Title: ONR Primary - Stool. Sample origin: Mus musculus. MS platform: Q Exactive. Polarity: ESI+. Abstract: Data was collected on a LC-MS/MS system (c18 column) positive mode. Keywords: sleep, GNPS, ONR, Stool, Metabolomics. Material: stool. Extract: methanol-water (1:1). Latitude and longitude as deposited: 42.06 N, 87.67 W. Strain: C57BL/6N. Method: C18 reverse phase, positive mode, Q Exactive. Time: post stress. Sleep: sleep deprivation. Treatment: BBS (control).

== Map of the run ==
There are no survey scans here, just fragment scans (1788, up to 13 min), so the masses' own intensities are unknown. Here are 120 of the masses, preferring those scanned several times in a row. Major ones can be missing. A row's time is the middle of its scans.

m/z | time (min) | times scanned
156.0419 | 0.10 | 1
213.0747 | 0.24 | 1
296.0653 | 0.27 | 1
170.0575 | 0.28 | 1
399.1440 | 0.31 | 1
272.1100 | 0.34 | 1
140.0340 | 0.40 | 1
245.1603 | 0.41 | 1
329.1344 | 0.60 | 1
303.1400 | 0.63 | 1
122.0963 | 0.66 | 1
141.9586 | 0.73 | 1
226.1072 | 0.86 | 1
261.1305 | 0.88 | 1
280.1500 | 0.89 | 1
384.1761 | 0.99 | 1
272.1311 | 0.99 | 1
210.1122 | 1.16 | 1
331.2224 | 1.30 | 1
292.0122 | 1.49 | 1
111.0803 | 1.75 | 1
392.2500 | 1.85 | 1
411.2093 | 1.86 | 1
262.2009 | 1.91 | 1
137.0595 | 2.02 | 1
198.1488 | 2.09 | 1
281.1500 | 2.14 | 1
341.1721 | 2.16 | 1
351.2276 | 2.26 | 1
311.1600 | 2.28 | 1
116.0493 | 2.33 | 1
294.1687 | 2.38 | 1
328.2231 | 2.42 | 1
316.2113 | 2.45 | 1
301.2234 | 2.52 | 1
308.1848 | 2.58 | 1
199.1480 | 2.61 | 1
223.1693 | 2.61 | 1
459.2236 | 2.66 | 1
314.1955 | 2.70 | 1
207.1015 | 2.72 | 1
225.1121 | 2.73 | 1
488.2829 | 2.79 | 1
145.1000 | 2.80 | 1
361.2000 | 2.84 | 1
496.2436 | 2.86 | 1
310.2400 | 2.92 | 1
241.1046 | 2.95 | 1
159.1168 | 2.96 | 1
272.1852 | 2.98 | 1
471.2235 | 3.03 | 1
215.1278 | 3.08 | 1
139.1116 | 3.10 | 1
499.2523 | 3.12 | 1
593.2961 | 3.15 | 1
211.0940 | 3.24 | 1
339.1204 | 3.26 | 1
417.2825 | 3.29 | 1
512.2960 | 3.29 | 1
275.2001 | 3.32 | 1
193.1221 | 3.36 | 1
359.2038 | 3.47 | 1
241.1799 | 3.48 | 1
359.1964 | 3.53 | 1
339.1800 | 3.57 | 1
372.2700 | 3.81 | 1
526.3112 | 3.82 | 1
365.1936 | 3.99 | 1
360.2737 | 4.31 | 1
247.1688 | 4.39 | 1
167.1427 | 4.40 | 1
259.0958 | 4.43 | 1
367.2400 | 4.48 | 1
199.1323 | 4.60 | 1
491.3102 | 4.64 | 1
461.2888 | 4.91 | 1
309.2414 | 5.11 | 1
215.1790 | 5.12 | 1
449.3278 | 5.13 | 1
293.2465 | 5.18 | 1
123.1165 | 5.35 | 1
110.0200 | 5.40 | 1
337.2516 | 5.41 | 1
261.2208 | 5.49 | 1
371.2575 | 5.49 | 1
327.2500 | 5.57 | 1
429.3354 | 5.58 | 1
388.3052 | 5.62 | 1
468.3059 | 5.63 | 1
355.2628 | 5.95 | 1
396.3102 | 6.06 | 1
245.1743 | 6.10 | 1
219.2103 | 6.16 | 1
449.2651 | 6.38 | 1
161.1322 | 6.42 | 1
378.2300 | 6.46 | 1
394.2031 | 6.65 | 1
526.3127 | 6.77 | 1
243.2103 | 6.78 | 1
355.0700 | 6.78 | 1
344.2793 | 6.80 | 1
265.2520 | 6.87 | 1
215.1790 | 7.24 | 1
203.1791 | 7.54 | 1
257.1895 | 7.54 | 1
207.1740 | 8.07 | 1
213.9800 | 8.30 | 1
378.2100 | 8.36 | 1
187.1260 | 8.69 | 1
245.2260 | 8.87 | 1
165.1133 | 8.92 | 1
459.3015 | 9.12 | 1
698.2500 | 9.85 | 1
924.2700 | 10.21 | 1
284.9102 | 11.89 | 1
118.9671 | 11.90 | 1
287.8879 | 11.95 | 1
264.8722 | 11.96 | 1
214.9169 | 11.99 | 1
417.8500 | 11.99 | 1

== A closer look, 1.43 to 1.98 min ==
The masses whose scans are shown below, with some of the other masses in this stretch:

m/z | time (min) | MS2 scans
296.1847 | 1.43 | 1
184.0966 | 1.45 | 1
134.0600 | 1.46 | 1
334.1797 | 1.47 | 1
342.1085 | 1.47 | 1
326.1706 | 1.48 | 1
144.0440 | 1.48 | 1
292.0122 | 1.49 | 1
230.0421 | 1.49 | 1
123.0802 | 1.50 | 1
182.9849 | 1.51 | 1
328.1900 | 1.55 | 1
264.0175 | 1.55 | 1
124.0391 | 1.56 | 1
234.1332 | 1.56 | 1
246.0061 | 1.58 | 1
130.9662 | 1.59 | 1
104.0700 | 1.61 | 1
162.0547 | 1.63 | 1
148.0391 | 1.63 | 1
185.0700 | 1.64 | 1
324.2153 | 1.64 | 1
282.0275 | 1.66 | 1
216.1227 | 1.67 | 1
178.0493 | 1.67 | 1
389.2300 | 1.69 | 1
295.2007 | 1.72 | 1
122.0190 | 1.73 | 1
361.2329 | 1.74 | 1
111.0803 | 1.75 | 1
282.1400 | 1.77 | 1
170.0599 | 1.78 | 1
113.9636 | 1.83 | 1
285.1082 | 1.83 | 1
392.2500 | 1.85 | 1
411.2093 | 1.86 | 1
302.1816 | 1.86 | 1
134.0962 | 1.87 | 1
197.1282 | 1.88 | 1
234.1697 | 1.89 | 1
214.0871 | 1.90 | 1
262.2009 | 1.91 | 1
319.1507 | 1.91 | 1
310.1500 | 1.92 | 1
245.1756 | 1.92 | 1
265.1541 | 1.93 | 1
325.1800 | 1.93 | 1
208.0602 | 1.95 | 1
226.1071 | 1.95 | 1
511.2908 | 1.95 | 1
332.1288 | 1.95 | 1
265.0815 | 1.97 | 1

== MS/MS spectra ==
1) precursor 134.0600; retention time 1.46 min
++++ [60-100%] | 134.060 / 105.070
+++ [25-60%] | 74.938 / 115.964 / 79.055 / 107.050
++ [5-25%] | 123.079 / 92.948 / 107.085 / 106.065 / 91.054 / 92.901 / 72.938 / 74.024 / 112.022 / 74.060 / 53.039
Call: Tentative composition C8H8NO+.

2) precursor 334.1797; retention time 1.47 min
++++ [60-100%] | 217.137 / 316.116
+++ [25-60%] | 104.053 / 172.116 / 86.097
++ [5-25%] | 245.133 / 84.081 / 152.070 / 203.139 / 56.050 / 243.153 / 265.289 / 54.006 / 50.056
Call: [M+H]+ of C14H27N3O4S; a weak lead is Met-Leu-Ala, CSCCC(N)C(=O)NC(CC(C)C)C(=O)NC(C)C(=O)O or something close to it. Estimated probability 0.50.
Chance of each structure for C14H27N3O4S [M+H]+:
  0.13 Met-Leu-Ala, CSCCC(N)C(=O)NC(CC(C)C)C(=O)NC(C)C(=O)O
  0.09 Met-Ile-Ala, CCC(C)C(NC(=O)C(N)CCSC)C(=O)NC(C)C(=O)O
  0.78 not listed
Peak assignments:
  m/z 56.050 C3H6N+
  m/z 84.081 C5H10N+
  m/z 86.097 C5H12N+
  m/z 104.053 C4H10NS+
  m/z 152.070 C8H10NO2+
  m/z 203.139 C9H19N2O3+
  m/z 217.137 C10H21N2OS+
  m/z 243.153 C12H23N2OS+ (loss of C2H5NO3)

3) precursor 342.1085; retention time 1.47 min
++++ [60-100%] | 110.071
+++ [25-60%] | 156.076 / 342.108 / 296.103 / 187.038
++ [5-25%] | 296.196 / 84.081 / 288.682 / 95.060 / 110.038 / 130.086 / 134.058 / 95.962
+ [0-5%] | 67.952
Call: Formula candidates: C17H16N3O5+, score 0.50. Losses from the precursor: CH2O2 to 296.103. By mass alone: 156.076 C6H10N3O2+, 130.086 C6H12NO2+, 110.071 C5H8N3+, 95.060 C5H7N2+, 84.081 C5H10N+. Possible markers: 110.071 (histidine immonium).

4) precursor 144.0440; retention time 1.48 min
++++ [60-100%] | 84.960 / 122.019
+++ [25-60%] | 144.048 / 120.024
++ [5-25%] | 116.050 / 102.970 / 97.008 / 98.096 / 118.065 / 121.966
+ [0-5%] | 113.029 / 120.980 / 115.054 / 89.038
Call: Tentative composition C9H6NO+. A better scan would help confirm this. Much of the strong signal is not assigned to this ion.

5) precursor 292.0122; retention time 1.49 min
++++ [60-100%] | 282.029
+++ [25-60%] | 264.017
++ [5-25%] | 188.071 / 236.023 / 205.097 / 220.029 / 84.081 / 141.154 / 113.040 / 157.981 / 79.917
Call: Losses from the precursor: CO to 264.017. By mass alone: 84.081 C5H10N+.

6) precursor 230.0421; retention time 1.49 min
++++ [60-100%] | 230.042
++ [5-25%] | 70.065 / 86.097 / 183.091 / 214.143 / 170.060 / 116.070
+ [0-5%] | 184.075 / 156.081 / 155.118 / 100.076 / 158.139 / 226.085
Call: Tentative composition C10H9NNaO4+. Another ion of the same compound would help confirm this.

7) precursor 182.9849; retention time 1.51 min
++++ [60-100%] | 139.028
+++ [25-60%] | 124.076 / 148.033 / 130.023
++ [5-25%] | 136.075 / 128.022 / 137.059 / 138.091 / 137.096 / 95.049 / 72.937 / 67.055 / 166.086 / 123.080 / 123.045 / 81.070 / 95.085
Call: Reads as inorganic or metal-containing ion. A better scan would help confirm this. Estimated probability 0.78.

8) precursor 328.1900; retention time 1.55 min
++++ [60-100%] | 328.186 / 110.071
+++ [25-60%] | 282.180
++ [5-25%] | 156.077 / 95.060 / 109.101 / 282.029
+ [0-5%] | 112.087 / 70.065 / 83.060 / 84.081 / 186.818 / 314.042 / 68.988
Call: By mass alone: 112.087 C5H10N3+, 110.071 C5H8N3+, 109.101 C8H13+, 95.060 C5H7N2+, 70.065 C4H8N+. Possible markers: 110.071 (histidine immonium).

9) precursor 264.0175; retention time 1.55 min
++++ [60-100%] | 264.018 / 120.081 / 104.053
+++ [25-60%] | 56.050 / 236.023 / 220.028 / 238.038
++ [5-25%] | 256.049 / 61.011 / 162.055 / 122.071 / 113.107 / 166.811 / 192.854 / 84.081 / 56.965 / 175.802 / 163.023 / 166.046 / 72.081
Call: Formula candidates: C8H10NO7S+, score 0.11. Losses from the precursor: CO to 236.023, CO2 to 220.028. By mass alone: 56.050 C3H6N+.

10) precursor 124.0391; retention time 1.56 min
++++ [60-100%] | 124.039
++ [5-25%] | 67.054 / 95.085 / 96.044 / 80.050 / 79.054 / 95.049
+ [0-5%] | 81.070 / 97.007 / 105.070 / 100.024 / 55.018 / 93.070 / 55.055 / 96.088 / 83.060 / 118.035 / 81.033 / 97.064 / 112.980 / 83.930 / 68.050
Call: C6H6NO2+; most likely C6H5NO2 as [M+H]+. No structure assigned.

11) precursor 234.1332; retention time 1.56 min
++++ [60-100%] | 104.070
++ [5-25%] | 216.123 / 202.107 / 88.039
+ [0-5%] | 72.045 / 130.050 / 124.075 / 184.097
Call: Tentatively Methyl pantothenate, COC(=O)CCNC(=O)C(O)C(C)(C)CO (C10H19NO5, [M+H]+). Estimated probability 0.63. Class: Carboxylic acids and derivatives.
Chance of each structure for C10H19NO5 [M+H]+:
  0.63 Methyl pantothenate, COC(=O)CCNC(=O)C(O)C(C)(C)CO
  0.37 not listed
Peak assignments:
  m/z 72.045 C3H6NO+
  m/z 88.039 C3H6NO2+
  m/z 104.070 C4H10NO2+
  m/z 202.107 C9H16NO4+ (loss of CH4O)
  m/z 216.123 C10H18NO4+ (loss of H2O)

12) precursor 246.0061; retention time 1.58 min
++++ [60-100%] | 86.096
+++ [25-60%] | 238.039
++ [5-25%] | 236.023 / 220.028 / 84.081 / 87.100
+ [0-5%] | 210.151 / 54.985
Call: Unknown.

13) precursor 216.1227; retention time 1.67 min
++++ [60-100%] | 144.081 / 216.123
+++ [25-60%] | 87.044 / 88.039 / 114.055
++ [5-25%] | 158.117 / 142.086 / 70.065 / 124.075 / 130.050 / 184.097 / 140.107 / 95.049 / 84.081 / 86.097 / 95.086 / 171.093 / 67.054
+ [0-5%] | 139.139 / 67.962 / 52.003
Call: Composition C10H18NO4+; not identified further. Estimated probability 0.97. Class: Carboxylic acids and derivatives.
Peak assignments:
  m/z 67.054 C5H7+
  m/z 70.065 C4H8N+
  m/z 84.081 C5H10N+
  m/z 86.097 C5H12N+
  m/z 87.044 C4H7O2+
  m/z 88.039 C3H6NO2+
  m/z 95.049 C6H7O+
  m/z 95.086 C7H11+
  m/z 114.055 C5H8NO2+
  m/z 124.075 C7H10NO+ (loss of C3H8O3)
  m/z 130.050 C5H8NO3+ (loss of C5H10O)
  m/z 140.107 C8H14NO+ (loss of C2H4O3)
  m/z 142.086 C7H12NO2+ (loss of C3H6O2)
  m/z 144.081 C10H10N+
  m/z 158.117 C8H16NO2+ (loss of C2H2O2)
  m/z 184.097 C9H14NO3+ (loss of CH4O)
  m/z 216.123 precursor

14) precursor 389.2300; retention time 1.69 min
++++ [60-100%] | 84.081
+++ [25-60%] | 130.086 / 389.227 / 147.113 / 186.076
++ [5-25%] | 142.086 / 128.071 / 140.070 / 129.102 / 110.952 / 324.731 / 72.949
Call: By mass alone: 147.113 C6H15N2O2+, 142.086 C7H12NO2+, 130.086 C6H12NO2+, 129.102 C6H13N2O+, 128.071 C6H10NO2+, 84.081 C5H10N+. Possible markers: 84.081 (lysine or pipecolate immonium).

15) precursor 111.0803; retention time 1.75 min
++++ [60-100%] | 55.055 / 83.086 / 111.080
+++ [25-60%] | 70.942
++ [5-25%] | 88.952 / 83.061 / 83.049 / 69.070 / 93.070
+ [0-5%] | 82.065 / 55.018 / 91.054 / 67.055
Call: Composition C7H11O+; not identified further. Estimated probability 1.00.
Peak assignments:
  m/z 55.018 C3H3O+ (loss of C4H8)
  m/z 55.055 C4H7+ (loss of C3H4O)
  m/z 69.070 C5H9+ (loss of C2H2O)
  m/z 83.049 C5H7O+ (loss of C2H4)
  m/z 83.086 C6H11+ (loss of CO)
  m/z 93.070 C7H9+ (loss of H2O)
  m/z 111.080 precursor

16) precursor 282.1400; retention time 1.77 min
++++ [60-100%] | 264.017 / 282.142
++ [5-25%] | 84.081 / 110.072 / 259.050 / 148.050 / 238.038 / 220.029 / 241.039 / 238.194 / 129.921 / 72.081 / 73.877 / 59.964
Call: By mass alone: 72.081 C4H10N+.

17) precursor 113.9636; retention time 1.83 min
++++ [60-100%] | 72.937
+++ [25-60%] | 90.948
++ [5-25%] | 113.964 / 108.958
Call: Likely iron adduct ion: FeC2H4NO+. Estimated probability 0.97.

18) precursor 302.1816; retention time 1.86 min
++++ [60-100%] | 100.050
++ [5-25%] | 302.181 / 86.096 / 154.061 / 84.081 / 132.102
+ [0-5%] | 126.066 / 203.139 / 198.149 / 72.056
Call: Tentative composition C12H24N5O4+. Estimated probability 0.50.
Peak assignments:
  m/z 84.081 C5H10N+
  m/z 86.096 C5H12N+
  m/z 100.050 C3H6N3O+
  m/z 126.066 C5H8N3O+
  m/z 132.102 C6H14NO2+
  m/z 154.061 C6H8N3O2+
  m/z 302.181 precursor

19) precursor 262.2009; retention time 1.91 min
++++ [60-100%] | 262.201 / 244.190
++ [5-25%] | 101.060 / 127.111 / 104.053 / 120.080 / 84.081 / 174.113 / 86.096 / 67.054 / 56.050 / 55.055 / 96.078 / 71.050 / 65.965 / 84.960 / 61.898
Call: Tentative composition C13H28NO4+. Estimated probability 0.87.
Chance of each structure for C13H27NO4 [M+H]+:
  0.06 2-ethyl-1-[2-(hydroxymethyl)pentyl]piperidine-3,4,5-triol, CCCC(CO)CN1CC(O)C(O)C(O)C1CC
  0.04 2-heptyl-2-(hydroxymethyl)piperidine-3,4,5-triol, CCCCCCCC1(CO)NCC(O)C(O)C1O
  0.03 CCCCCCCC(O)C1NC(CO)C(O)C1O
  0.87 not listed
Peak assignments:
  m/z 55.055 C4H7+
  m/z 56.050 C3H6N+
  m/z 67.054 C5H7+
  m/z 71.050 C4H7O+
  m/z 84.081 C5H10N+
  m/z 86.096 C5H12N+
  m/z 101.060 C5H9O2+
  m/z 120.080 C8H10N+
  m/z 127.111 C8H15O+
  m/z 174.113 C8H16NO3+ (loss of C5H12O)
  m/z 244.190 C13H26NO3+ (loss of H2O)
  m/z 262.201 precursor

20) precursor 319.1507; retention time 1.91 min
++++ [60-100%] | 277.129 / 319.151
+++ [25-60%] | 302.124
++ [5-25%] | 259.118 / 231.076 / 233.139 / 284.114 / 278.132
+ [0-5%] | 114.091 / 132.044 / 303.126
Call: Tentative composition C14H19N6O3+. Estimated probability 0.77.
Peak assignments:
  m/z 231.076 C12H11N2O3+ (loss of C2H8N4)
  m/z 233.139 C12H17N4O+ (loss of C2H2N2O2)
  m/z 259.118 C13H15N4O2+ (loss of CH4N2O)
  m/z 277.129 C13H17N4O3+ (loss of CH2N2)
  m/z 284.114 C14H14N5O2+ (loss of H2O + NH3)
  m/z 302.124 C14H16N5O3+ (loss of NH3)
  m/z 319.151 precursor

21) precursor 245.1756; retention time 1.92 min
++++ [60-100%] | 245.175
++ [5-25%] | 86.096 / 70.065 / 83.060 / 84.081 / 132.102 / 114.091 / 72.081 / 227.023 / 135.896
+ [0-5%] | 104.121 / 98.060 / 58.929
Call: Tentative composition C14H21N4+. Estimated probability 0.74.
Peak assignments:
  m/z 70.065 C4H8N+
  m/z 72.081 C4H10N+
  m/z 83.060 C4H7N2+
  m/z 84.081 C5H10N+
  m/z 86.096 C5H12N+
  m/z 245.175 precursor

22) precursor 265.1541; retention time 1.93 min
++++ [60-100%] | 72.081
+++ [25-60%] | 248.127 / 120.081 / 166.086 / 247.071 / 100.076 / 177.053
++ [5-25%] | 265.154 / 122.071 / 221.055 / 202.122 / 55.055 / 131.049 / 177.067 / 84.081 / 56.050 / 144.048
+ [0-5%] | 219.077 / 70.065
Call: Composition C14H21N2O3+; not identified further. Estimated probability 0.99.
Peak assignments:
  m/z 55.055 C4H7+
  m/z 56.050 C3H6N+
  m/z 70.065 C4H8N+
  m/z 72.081 C4H10N+
  m/z 84.081 C5H10N+
  m/z 100.076 C5H10NO+
  m/z 120.081 C8H10N+
  m/z 131.049 C9H7O+
  m/z 166.086 C9H12NO2+ (loss of C5H9NO)
  m/z 177.067 C9H9N2O2+ (loss of C5H12O)
  m/z 202.122 C13H16NO+ (loss of CH5NO2)
  m/z 248.127 C14H18NO3+ (loss of NH3)
  m/z 265.154 precursor

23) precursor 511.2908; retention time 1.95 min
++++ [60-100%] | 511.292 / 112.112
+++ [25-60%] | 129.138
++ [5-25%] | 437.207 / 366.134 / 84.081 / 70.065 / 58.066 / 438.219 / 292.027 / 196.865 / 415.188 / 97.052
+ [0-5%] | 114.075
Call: Formula candidates: C28H39N4O5+, score 0.15. By mass alone: 129.138 C7H17N2+, 112.112 C7H14N+, 84.081 C5H10N+, 70.065 C4H8N+.

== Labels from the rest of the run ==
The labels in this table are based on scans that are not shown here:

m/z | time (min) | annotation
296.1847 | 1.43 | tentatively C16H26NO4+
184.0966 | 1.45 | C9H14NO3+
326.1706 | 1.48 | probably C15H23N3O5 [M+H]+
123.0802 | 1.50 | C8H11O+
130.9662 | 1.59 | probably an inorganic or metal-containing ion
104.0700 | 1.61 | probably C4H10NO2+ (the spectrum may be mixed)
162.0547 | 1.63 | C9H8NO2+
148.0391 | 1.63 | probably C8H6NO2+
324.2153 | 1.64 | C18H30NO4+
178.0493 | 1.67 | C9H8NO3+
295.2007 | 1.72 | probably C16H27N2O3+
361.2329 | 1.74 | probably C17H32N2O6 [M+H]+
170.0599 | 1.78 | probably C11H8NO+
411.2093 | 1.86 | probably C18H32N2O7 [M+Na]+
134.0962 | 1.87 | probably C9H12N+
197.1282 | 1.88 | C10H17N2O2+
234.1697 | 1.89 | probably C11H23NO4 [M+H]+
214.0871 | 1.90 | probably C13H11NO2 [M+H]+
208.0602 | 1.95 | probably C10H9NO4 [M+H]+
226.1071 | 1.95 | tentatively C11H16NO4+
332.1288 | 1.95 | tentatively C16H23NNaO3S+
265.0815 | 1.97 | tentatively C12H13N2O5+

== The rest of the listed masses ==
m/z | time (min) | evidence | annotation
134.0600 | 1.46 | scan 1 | tentatively C8H8NO+
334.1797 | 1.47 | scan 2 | tentatively Met-Leu-Ala or an isomer, C14H27N3O4S [M+H]+
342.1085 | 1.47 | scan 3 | unknown
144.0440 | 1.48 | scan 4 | tentatively C9H6NO+ (the spectrum may be mixed)
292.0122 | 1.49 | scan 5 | unknown
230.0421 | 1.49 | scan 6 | tentatively C10H9NNaO4+
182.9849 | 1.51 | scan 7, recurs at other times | probably an inorganic or metal-containing ion (perhaps background, or a peak's tail)
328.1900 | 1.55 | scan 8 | unknown
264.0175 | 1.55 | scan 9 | unknown
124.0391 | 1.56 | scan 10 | probably C6H5NO2 [M+H]+
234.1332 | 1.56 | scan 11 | tentatively Methyl pantothenate, C10H19NO5 [M+H]+
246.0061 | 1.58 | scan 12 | unknown
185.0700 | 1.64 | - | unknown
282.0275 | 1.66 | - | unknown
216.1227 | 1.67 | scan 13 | C10H18NO4+
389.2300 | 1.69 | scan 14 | unknown
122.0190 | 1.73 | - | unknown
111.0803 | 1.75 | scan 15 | C7H11O+
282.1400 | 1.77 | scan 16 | unknown
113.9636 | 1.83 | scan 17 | probably an iron adduct ion
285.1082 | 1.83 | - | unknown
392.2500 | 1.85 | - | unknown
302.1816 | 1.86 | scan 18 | tentatively C12H24N5O4+
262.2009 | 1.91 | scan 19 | tentatively C13H28NO4+
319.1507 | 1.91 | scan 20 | tentatively C14H19N6O3+
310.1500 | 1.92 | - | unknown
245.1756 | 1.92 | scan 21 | tentatively C14H21N4+
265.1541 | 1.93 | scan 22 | C14H21N2O3+
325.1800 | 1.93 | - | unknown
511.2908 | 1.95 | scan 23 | unknown